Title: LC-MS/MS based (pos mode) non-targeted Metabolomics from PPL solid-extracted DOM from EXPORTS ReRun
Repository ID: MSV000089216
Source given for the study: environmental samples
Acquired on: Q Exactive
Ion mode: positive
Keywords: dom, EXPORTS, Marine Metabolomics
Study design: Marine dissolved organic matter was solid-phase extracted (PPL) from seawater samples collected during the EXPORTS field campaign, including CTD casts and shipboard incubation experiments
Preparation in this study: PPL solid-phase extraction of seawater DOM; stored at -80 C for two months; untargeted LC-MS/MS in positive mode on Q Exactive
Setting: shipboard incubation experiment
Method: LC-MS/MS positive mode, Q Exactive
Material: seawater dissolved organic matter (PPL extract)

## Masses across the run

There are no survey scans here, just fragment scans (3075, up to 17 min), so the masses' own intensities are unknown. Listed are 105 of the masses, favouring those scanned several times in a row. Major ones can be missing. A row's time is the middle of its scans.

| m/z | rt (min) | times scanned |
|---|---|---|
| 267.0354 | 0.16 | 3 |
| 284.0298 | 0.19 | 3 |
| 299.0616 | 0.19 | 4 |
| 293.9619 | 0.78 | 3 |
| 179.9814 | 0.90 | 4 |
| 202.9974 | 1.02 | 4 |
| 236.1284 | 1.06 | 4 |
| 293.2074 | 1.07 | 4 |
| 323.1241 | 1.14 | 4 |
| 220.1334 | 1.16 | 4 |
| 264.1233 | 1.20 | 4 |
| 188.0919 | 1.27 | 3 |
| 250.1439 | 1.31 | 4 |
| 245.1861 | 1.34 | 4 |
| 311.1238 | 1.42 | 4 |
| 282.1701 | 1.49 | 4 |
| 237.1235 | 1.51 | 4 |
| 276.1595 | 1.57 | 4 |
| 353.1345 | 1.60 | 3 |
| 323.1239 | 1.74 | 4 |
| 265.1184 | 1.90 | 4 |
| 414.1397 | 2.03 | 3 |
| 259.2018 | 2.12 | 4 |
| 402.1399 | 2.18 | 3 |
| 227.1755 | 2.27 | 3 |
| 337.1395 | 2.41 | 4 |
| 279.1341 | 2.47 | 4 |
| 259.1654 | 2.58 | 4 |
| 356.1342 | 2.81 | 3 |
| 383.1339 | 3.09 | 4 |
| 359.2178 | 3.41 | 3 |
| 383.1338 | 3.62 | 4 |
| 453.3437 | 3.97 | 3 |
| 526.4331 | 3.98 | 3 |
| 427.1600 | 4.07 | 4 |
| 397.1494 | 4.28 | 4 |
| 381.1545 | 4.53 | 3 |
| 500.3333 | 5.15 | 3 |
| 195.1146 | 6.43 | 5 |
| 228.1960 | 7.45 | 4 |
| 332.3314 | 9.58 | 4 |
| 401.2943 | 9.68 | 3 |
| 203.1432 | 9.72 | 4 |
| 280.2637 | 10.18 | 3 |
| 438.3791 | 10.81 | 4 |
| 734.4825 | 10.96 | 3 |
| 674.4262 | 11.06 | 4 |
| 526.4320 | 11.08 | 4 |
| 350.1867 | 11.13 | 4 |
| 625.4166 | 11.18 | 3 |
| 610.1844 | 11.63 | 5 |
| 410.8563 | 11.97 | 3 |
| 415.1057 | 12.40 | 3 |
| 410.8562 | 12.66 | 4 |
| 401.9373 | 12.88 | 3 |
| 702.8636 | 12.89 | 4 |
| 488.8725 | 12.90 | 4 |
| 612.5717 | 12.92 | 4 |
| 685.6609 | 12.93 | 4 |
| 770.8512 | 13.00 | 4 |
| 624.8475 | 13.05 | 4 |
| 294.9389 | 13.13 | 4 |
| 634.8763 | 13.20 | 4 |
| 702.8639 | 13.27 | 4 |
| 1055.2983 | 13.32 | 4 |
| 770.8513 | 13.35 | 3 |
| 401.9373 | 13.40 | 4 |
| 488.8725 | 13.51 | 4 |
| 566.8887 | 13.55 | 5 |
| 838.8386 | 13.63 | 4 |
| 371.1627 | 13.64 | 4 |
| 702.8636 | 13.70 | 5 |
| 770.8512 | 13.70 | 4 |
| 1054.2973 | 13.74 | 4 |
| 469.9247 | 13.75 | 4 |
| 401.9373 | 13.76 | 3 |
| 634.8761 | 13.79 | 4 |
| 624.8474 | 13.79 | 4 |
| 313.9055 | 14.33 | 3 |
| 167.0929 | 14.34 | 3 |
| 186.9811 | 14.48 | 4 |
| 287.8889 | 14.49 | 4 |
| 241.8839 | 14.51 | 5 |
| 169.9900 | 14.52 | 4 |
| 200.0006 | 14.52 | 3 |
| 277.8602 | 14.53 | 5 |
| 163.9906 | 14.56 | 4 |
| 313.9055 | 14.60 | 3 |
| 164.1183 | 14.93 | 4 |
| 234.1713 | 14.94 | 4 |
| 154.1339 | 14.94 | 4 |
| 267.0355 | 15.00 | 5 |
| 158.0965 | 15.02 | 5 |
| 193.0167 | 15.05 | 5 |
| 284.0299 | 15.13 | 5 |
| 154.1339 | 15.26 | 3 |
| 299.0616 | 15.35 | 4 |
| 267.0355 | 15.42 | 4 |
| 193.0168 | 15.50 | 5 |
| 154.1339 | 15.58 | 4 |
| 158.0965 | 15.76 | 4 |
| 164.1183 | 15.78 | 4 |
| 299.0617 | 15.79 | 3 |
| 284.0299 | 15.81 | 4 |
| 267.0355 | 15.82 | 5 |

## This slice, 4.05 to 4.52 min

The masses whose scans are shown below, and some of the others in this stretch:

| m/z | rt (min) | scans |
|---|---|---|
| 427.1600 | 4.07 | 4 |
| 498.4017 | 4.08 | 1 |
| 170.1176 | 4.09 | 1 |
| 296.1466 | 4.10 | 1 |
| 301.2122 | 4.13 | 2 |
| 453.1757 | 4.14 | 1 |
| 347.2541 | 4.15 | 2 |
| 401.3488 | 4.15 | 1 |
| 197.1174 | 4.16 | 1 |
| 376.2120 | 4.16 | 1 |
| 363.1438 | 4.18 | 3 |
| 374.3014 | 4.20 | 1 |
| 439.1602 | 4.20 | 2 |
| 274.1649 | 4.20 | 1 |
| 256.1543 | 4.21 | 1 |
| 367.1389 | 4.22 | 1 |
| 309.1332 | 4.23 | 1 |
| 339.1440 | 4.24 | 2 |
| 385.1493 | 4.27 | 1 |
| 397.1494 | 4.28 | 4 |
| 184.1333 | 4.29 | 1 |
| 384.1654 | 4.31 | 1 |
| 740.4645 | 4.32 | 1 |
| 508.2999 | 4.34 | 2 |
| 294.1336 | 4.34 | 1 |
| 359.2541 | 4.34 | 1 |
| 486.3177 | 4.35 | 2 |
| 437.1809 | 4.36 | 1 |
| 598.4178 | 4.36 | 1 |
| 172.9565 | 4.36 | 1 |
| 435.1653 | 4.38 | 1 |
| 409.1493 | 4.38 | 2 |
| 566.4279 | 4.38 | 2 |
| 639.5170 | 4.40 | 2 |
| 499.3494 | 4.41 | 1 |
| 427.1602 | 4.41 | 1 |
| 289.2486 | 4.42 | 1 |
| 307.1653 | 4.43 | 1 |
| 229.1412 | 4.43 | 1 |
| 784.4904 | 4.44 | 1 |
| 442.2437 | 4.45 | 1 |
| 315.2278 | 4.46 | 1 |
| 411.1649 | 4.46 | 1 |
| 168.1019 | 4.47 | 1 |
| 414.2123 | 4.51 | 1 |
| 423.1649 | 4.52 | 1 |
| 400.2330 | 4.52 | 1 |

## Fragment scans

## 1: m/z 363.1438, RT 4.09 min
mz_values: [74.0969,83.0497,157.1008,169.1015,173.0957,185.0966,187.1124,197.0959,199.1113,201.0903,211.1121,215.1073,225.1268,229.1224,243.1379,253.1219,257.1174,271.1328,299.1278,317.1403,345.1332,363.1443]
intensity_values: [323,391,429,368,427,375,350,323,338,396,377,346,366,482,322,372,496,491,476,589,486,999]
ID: C19H23O7+; most likely C19H22O7 as [M+H]+. No structure assigned. (p = 0.90).
Fragment ions: 83.0497 C5H7O+; 157.1008 C12H13+; 169.1015 C13H13+ loss of C6H10O7; 173.0957 C12H13O+ loss of C7H10O6; 185.0966 C13H13O+ loss of C6H10O6; 187.1124 C13H15O+ loss of C6H8O6; 197.0959 C14H13O+ loss of C5H10O6; 211.1121 C15H15O+ loss of C4H8O6; 215.1073 C14H15O2+ loss of C5H8O5; 229.1224 C15H17O2+ loss of C4H6O5; 243.1379 C16H19O2+ loss of C3H4O5; 257.1174 C16H17O3+ loss of C3H6O4; 271.1328 C17H19O3+ loss of C2H4O4; 299.1278 C18H19O4+ loss of CH2O2 + H2O; 317.1403 C18H21O5+ loss of CH2O2; 363.1443 C19H23O7+ precursor
Chance of each structure for C19H22O7 [M+H]+: Nagilactone C, CC(C)c1oc(=O)cc2c1C(O)C1OC(=O)C3(C)C(O)C4OC4C2(C)C13 0.12; none of these 0.88

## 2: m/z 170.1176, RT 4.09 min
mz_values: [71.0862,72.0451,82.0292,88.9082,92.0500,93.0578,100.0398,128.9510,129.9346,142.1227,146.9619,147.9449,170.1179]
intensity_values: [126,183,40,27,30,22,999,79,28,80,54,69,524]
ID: Ion formula C9H16NO2+; adduct and structure open. (p = 1.00).
Fragment ions: 71.0862 C5H11+ loss of C4H5NO2; 72.0451 C3H6NO+ loss of C6H10O; 82.0292 C4H4NO+ loss of C5H12O; 100.0398 C4H6NO2+ loss of C5H10; 142.1227 C8H16NO+ loss of CO; 170.1179 C9H16NO2+ precursor

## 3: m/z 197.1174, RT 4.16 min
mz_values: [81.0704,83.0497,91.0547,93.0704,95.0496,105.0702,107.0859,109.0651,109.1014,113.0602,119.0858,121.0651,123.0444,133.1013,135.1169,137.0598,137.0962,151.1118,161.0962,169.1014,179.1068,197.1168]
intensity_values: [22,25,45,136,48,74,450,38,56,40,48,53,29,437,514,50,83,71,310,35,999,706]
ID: Neutral formula C11H16O3 ([M+H]+); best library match Loliolide, SMILES CC1(C)CC(O)CC2(C)OC(=O)C=C12. Isomers are not excluded.
Fragment ions: 81.0704 C6H9+ loss of C5H8O3; 83.0497 C5H7O+ loss of C6H10O2; 91.0547 C7H7+ loss of C4H10O3; 93.0704 C7H9+ loss of C4H8O3; 95.0496 C6H7O+ loss of C5H10O2; 105.0702 C8H9+ loss of C3H8O3; 107.0859 C8H11+ loss of C3H6O3; 109.0651 C7H9O+ loss of C4H8O2; 109.1014 C8H13+ loss of C3H4O3; 113.0602 C6H9O2+ loss of C5H8O; 119.0858 C9H11+ loss of C2H6O3; 121.0651 C8H9O+ loss of C3H8O2; 123.0444 C7H7O2+ loss of C4H10O; 133.1013 C10H13+ loss of CH2O2 + H2O; 135.1169 C10H15+ loss of CH2O3; 137.0598 C8H9O2+ loss of C3H8O; 137.0962 C9H13O+ loss of C2H4O2; 151.1118 C10H15O+ loss of CH2O2; 161.0962 C11H13O+ loss of 2 H2O; 179.1068 C11H15O2+ loss of H2O; 197.1168 C11H17O3+ precursor

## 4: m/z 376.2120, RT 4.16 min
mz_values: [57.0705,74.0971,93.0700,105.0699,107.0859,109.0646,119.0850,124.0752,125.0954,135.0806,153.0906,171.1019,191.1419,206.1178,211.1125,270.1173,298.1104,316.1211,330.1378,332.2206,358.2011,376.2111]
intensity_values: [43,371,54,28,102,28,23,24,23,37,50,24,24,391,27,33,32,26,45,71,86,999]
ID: Ion formula C21H30NO5+; adduct and structure open. (p = 0.97).
Fragment ions: 57.0705 C4H9+; 74.0971 C4H12N+; 93.0700 C7H9+; 105.0699 C8H9+; 107.0859 C8H11+; 109.0646 C7H9O+; 119.0850 C9H11+; 124.0752 C7H10NO+; 135.0806 C9H11O+; 153.0906 C9H13O2+; 171.1019 C9H15O3+; 206.1178 C12H16NO2+ loss of C9H14O3; 211.1125 C15H15O+ loss of C6H15NO4; 376.2111 C21H30NO5+ precursor

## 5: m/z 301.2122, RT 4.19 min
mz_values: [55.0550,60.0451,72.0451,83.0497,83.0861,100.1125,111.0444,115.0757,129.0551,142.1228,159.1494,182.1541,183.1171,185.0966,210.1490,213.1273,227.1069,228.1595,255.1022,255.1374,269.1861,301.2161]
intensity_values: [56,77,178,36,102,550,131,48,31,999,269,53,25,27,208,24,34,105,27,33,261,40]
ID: C15H29N2O4+; most likely C15H28N2O4 as [M+H]+. No structure assigned. (p = 0.97). Likely class: Fatty Acyls.
Fragment ions: 55.0550 C4H7+; 60.0451 C2H6NO+; 72.0451 C3H6NO+; 83.0861 C6H11+; 100.1125 C6H14N+; 111.0444 C6H7O2+ loss of C9H22N2O2; 115.0757 C6H11O2+ loss of C9H18N2O2; 142.1228 C8H16NO+ loss of C7H13NO3; 159.1494 C8H19N2O+ loss of C7H10O3; 182.1541 C11H20NO+ loss of C4H9NO3; 210.1490 C12H20NO2+ loss of C3H9NO2; 228.1595 C12H22NO3+ loss of C3H7NO; 269.1861 C14H25N2O3+ loss of CH4O; 301.2161 C15H29N2O4+ precursor
Chance of each structure for C15H28N2O4 [M+H]+: CC(=O)NCCCCCCNC(=O)CCCCCC(=O)O (in silico) 0.06; COC(=O)CCCCC(=O)NCCCCCCNC(C)=O (in silico) 0.06; none of these 0.88

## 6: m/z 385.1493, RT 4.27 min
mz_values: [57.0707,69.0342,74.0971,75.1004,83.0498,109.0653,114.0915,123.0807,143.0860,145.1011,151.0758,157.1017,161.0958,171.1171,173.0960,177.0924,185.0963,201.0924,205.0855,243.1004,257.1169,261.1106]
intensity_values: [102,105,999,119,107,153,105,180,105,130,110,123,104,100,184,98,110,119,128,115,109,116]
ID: C18H25O9+; most likely C18H24O9 as [M+H]+. No structure assigned. (p = 0.88).
Fragment ions: 57.0707 C4H9+; 69.0342 C4H5O+; 83.0498 C5H7O+; 109.0653 C7H9O+; 123.0807 C8H11O+; 143.0860 C11H11+; 145.1011 C11H13+; 151.0758 C9H11O2+; 157.1017 C12H13+; 161.0958 C11H13O+; 171.1171 C13H15+; 173.0960 C12H13O+; 177.0924 C11H13O2+; 185.0963 C13H13O+; 201.0924 C13H13O2+ loss of C5H12O7

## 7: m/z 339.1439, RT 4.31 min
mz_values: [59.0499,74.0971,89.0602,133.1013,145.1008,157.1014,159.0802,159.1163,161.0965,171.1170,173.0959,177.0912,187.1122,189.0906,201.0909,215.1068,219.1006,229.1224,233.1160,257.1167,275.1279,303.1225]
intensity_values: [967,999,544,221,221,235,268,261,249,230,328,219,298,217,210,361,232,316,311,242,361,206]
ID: C17H23O7+; most likely C17H22O7 as [M+H]+. No structure assigned. (p = 0.94).
Fragment ions: 59.0499 C3H7O+; 89.0602 C4H9O2+; 133.1013 C10H13+; 145.1008 C11H13+ loss of C6H10O7; 157.1014 C12H13+ loss of C5H10O7; 159.0802 C11H11O+ loss of C6H12O6; 161.0965 C11H13O+ loss of C6H10O6; 171.1170 C13H15+ loss of C4H8O7; 173.0959 C12H13O+ loss of C5H10O6; 177.0912 C11H13O2+ loss of C6H10O5; 187.1122 C13H15O+ loss of C4H8O6; 201.0909 C13H13O2+ loss of C4H10O5; 215.1068 C14H15O2+ loss of C3H8O5; 229.1224 C15H17O2+ loss of C2H6O5; 275.1279 C16H19O4+ loss of CH2O2 + H2O

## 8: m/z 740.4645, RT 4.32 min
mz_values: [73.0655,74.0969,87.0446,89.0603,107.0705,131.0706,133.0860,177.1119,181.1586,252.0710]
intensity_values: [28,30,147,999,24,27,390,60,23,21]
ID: [M+NH4]+ of C32H66O17, probably HO-PEG16-OH, OCCOCCOCCOCCOCCOCCOCCOCCOCCOCCOCCOCCOCCOCCOCCOCCO. (p = 0.84). Likely class: Organooxygen compounds.
Fragment ions: 87.0446 C4H7O2+; 89.0603 C4H9O2+; 133.0860 C6H13O3+; 177.1119 C8H17O4+
Chance of each structure for C32H66O17 [M+NH4]+: HO-PEG16-OH, OCCOCCOCCOCCOCCOCCOCCOCCOCCOCCOCCOCCOCCOCCOCCOCCO 0.84; none of these 0.16

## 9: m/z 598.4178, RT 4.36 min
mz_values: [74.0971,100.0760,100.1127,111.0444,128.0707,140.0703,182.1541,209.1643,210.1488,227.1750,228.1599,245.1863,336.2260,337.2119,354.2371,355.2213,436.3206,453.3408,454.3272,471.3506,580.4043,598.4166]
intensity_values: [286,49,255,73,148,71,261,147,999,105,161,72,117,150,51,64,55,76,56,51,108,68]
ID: C30H56N5O7+; most likely C30H55N5O7 as [M+H]+. No structure assigned. (p = 0.88).
Fragment ions: 74.0971 C4H12N+; 100.0760 C5H10NO+; 100.1127 C6H14N+; 111.0444 C6H7O2+; 128.0707 C6H10NO2+; 140.0703 C7H10NO2+; 182.1541 C11H20NO+; 209.1643 C10H19N5+•; 210.1488 C12H20NO2+; 228.1599 C12H22NO3+; 245.1863 C12H25N2O3+; 336.2260 C13H30N5O5+; 337.2119 C16H27N5O3+•; 598.4166 C30H56N5O7+ precursor

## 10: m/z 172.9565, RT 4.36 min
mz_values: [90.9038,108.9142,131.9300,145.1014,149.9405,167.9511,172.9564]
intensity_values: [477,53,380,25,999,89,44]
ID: Likely inorganic or metal-containing ion. (p = 0.80)

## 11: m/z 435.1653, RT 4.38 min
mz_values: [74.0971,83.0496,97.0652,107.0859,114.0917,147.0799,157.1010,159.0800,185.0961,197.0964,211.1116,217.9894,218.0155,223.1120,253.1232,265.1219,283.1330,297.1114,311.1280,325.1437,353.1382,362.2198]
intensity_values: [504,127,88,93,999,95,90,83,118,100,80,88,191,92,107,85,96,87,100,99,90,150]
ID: Tentative composition C22H27O9+. A better scan would help confirm this. Much of the strong signal is not assigned to this ion.

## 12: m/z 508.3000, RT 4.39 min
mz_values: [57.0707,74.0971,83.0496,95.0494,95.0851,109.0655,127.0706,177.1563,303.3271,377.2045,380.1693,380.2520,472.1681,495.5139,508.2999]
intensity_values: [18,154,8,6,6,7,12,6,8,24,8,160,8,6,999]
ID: C24H43N3NaO7+; most likely C24H43N3O7 as [M+Na]+. No structure assigned. This ion alone may not settle the call. (p = 0.82).
Fragment ions: 57.0707 C4H9+; 74.0971 C4H12N+; 83.0496 C5H7O+; 109.0655 C7H9O+; 380.1693 C17H27NNaO7+ loss of C7H16N2; 508.2999 C24H43N3NaO7+ precursor

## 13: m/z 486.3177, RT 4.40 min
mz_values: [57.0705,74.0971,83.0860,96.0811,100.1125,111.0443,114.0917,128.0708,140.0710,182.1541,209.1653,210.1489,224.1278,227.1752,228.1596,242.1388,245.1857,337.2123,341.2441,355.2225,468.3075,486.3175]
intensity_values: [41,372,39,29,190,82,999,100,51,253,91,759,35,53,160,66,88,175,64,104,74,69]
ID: Comes out with scan 12, and the two masses fit one molecule, C24H43N3O7, as [M+Na]+ there and [M+H]+ here. Tentatively O=C(O)CCCCCNC(=O)CCCCCNC(=O)CCCCCNC(=O)CCCCC(=O)O or a related isomer (C24H43N3O7, [M+H]+). (p = 0.51). Likely class: Carboxylic acids and derivatives.
Fragment ions: 57.0705 C4H9+; 74.0971 C4H12N+; 100.1125 C6H14N+; 111.0443 C6H7O2+; 114.0917 C6H12NO+; 128.0708 C6H10NO2+; 140.0710 C7H10NO2+; 182.1541 C11H20NO+; 209.1653 C12H21N2O+; 210.1489 C12H20NO2+; 227.1752 C12H23N2O2+; 228.1596 C12H22NO3+; 242.1388 C12H20NO4+; 337.2123 C18H29N2O4+ loss of C6H15NO3; 341.2441 C18H33N2O4+ loss of C6H11NO3; 468.3075 C24H42N3O6+ loss of H2O; 486.3175 C24H44N3O7+ precursor
Chance of each structure for C24H43N3O7 [M+H]+: O=C(O)CCCCCNC(=O)CCCCCNC(=O)CCCCCNC(=O)CCCCC(=O)O 0.18; none of these 0.82

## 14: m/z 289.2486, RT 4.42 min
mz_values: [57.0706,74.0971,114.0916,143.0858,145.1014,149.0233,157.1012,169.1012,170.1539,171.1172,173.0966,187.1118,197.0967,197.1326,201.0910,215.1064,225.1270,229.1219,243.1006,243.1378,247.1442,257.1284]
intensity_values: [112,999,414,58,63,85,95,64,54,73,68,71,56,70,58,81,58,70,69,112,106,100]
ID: Small ions: 114.0916 C6H12NO+, 74.0971 C4H12N+. Formula candidates: C15H33N2O3+, score 0.35. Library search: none.

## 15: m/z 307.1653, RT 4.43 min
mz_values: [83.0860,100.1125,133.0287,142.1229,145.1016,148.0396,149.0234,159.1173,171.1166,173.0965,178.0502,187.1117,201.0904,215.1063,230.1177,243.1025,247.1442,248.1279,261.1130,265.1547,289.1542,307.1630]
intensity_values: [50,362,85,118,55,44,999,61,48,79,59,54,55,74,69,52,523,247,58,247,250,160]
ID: C16H23N2O4+; most likely C16H22N2O4 as [M+H]+. No structure assigned. (p = 0.98). Likely class: Benzene and substituted derivatives.
Fragment ions: 83.0860 C6H11+; 100.1125 C6H14N+; 133.0287 C8H5O2+ loss of C8H18N2O2; 142.1229 C8H16NO+ loss of C8H7NO3; 145.1016 C11H13+ loss of C5H10N2O4; 148.0396 C8H6NO2+ loss of C8H17NO2; 149.0234 C8H5O3+ loss of C8H18N2O; 159.1173 C12H15+ loss of C4H8N2O4; 171.1166 C13H15+ loss of C3H8N2O4; 173.0965 C12H13O+ loss of C4H10N2O3; 178.0502 C9H8NO3+ loss of C7H15NO; 187.1117 C13H15O+ loss of C3H8N2O3; 230.1177 C14H16NO2+ loss of C2H7NO2; 243.1025 C15H15O3+; 247.1442 C14H19N2O2+ loss of C2H4O2; 261.1130 C15H17O4+ loss of CH6N2; 265.1547 C14H21N2O3+ loss of C2H2O; 307.1630 C16H23N2O4+ precursor

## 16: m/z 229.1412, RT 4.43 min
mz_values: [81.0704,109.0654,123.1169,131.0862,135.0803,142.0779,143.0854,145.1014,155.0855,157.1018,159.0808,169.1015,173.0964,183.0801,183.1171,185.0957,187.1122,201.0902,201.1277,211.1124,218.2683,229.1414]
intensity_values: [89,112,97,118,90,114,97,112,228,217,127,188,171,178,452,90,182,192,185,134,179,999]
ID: Ion formula C10H22NaO4+; adduct and structure open. This ion alone may not settle the call. Much of the strong signal is not assigned to this ion.

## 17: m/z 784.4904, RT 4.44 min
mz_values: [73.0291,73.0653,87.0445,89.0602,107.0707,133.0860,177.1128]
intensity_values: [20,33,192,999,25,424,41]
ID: [M+NH4]+ of C34H70O18, probably HO-PEG17-OH, OCCOCCOCCOCCOCCOCCOCCOCCOCCOCCOCCOCCOCCOCCOCCOCCOCCO. (p = 0.87). Likely class: Organooxygen compounds.
Fragment ions: 87.0445 C4H7O2+; 89.0602 C4H9O2+; 133.0860 C6H13O3+; 177.1128 C8H17O4+
Chance of each structure for C34H70O18 [M+NH4]+: HO-PEG17-OH, OCCOCCOCCOCCOCCOCCOCCOCCOCCOCCOCCOCCOCCOCCOCCOCCOCCO 0.87; none of these 0.13

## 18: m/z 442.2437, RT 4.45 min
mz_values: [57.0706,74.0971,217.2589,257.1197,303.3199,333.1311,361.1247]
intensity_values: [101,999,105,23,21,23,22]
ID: Small ions: 74.0971 C4H12N+. Formula candidates: C22H36NO8+, score 0.50. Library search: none.

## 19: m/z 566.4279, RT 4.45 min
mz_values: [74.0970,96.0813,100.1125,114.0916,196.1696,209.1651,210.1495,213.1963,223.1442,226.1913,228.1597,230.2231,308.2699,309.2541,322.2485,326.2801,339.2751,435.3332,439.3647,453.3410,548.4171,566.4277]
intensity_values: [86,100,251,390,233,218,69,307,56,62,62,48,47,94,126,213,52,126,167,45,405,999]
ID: C30H56N5O5+; most likely C30H55N5O5 as [M+H]+. No structure assigned. (p = 0.95). Likely class: Lactams.
Fragment ions: 74.0970 C4H12N+; 96.0813 C6H10N+; 100.1125 C6H14N+; 114.0916 C6H12NO+; 196.1696 C12H22NO+; 209.1651 C12H21N2O+; 210.1495 C12H20NO2+; 213.1963 C12H25N2O+; 223.1442 C12H19N2O2+; 226.1913 C12H24N3O+; 228.1597 C12H22NO3+; 230.2231 C12H28N3O+; 308.2699 C18H34N3O+; 309.2541 C18H33N2O2+; 435.3332 C24H43N4O3+ loss of C6H13NO2; 439.3647 C24H47N4O3+ loss of C6H9NO2; 566.4277 C30H56N5O5+ precursor

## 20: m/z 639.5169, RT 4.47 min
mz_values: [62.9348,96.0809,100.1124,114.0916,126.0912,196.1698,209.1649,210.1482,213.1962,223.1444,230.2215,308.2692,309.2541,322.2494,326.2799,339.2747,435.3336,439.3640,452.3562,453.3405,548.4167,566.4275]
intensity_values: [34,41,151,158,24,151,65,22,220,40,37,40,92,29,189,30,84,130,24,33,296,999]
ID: Small ions: 114.0916 C6H12NO+, 100.1124 C6H14N+. No confident formula. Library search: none.

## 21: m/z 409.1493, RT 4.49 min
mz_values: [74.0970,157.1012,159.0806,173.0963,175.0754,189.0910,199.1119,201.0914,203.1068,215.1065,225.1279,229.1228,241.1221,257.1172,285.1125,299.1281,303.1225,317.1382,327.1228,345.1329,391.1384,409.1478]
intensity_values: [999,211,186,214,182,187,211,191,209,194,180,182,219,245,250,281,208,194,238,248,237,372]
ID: C20H25O9+; most likely C20H24O9 as [M+H]+. No structure assigned. (p = 0.95).
Fragment ions: 157.1012 C12H13+; 159.0806 C11H11O+; 173.0963 C12H13O+; 175.0754 C11H11O2+; 189.0910 C12H13O2+; 199.1119 C14H15O+; 201.0914 C13H13O2+; 203.1068 C13H15O2+; 215.1065 C14H15O2+ loss of C6H10O7; 225.1279 C16H17O+ loss of C4H8O8; 229.1228 C15H17O2+ loss of C5H8O7; 241.1221 C16H17O2+ loss of C4H8O7; 257.1172 C16H17O3+ loss of C4H8O6; 285.1125 C17H17O4+ loss of C3H8O5; 299.1281 C18H19O4+ loss of C2H6O5; 409.1478 C20H25O9+ precursor
Chance of each structure for C20H24O9 [M+H]+: Eurycomanone, C=C1C(O)C2(O)OCC34C(CC5C(C)=CC(=O)C(O)C5(C)C23)OC(=O)C(O)C14O 0.20; CC1=CC(=O)C(O)C2(C)C1CC1OC(=O)C(O)C3(O)C(C)C4(O)C(=O)OCC13C42 0.11; CC1C(=O)OC2C(O)C34C5CC(C(C)(C)C)C36CC(=O)OC6OC4(C(=O)O5)C12O 0.07; CC1C(=O)OC2CC34C5OC(=O)C3(OC3OC(=O)C(O)C34C(C(C)(C)C)C5O)C21 0.04; none of these 0.58

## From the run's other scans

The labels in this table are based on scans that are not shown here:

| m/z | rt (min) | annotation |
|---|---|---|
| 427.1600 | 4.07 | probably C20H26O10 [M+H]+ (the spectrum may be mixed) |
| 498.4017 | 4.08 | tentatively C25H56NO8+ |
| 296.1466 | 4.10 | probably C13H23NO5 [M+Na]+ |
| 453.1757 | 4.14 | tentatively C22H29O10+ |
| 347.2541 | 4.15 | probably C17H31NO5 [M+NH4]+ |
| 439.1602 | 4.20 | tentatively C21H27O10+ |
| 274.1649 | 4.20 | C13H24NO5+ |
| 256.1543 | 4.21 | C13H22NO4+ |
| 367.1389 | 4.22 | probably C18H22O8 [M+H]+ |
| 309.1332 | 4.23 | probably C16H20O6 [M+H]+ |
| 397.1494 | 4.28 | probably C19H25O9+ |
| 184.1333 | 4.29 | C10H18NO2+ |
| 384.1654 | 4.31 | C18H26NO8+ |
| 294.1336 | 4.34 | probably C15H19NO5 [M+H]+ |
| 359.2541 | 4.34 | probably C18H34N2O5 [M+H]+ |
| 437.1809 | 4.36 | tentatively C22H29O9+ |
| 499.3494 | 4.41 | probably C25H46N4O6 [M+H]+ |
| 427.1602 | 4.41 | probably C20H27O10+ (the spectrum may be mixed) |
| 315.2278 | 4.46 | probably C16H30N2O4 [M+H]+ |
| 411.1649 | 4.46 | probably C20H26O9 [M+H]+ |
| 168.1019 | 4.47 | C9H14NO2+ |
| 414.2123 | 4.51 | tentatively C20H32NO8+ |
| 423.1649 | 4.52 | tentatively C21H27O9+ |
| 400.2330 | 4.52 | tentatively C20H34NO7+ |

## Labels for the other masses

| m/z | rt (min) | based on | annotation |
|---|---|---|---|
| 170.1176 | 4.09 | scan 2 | C9H16NO2+ |
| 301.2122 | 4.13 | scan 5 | probably C15H28N2O4 [M+H]+ |
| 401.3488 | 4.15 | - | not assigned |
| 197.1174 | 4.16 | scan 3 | putatively Loliolide, C11H16O3 [M+H]+ |
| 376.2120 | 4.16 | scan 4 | C21H30NO5+ |
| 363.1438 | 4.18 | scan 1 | probably C19H22O7 [M+H]+ |
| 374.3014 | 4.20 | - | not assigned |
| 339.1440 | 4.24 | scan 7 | probably C17H22O7 [M+H]+ |
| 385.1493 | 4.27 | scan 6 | probably C18H24O9 [M+H]+ |
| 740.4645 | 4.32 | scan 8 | likely HO-PEG16-OH, C32H66O17 [M+NH4]+, usually a lab contaminant |
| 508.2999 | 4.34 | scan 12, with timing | probably [M+Na]+ of the molecule that gives 486.3177 (C24H43N3O7), usually a lab contaminant |
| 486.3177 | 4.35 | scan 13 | tentatively O=C(O)CCCCCNC(=O)CCCCCNC(=O)CCCCCNC(=O)CCCCC(=O)O or an isomer, C24H43N3O7 [M+H]+, usually a lab contaminant |
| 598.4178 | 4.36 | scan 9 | probably C30H55N5O7 [M+H]+ |
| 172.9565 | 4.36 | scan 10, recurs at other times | probably an inorganic or metal-containing ion (perhaps background, or a peak's tail) |
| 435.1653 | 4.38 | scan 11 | tentatively C22H27O9+ (the spectrum may be mixed) |
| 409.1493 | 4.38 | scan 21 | probably C20H24O9 [M+H]+ |
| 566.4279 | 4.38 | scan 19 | probably C30H55N5O5 [M+H]+ |
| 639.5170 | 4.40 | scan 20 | not assigned |
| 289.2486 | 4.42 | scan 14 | not assigned |
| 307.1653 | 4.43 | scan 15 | probably C16H22N2O4 [M+H]+ |
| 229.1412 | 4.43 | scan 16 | probably C10H22NaO4+ (the spectrum may be mixed) |
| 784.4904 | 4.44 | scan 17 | likely HO-PEG17-OH, C34H70O18 [M+NH4]+, usually a lab contaminant |
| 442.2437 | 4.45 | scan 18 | not assigned |

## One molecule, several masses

- At 4.35 min, 2 masses probably come from one molecule, tentatively O=C(O)CCCCCNC(=O)CCCCCNC(=O)CCCCCNC(=O)CCCCC(=O)O or an isomer (C24H43N3O7), usually a lab contaminant: 486.3177 [M+H]+ and 508.2999 [M+Na]+.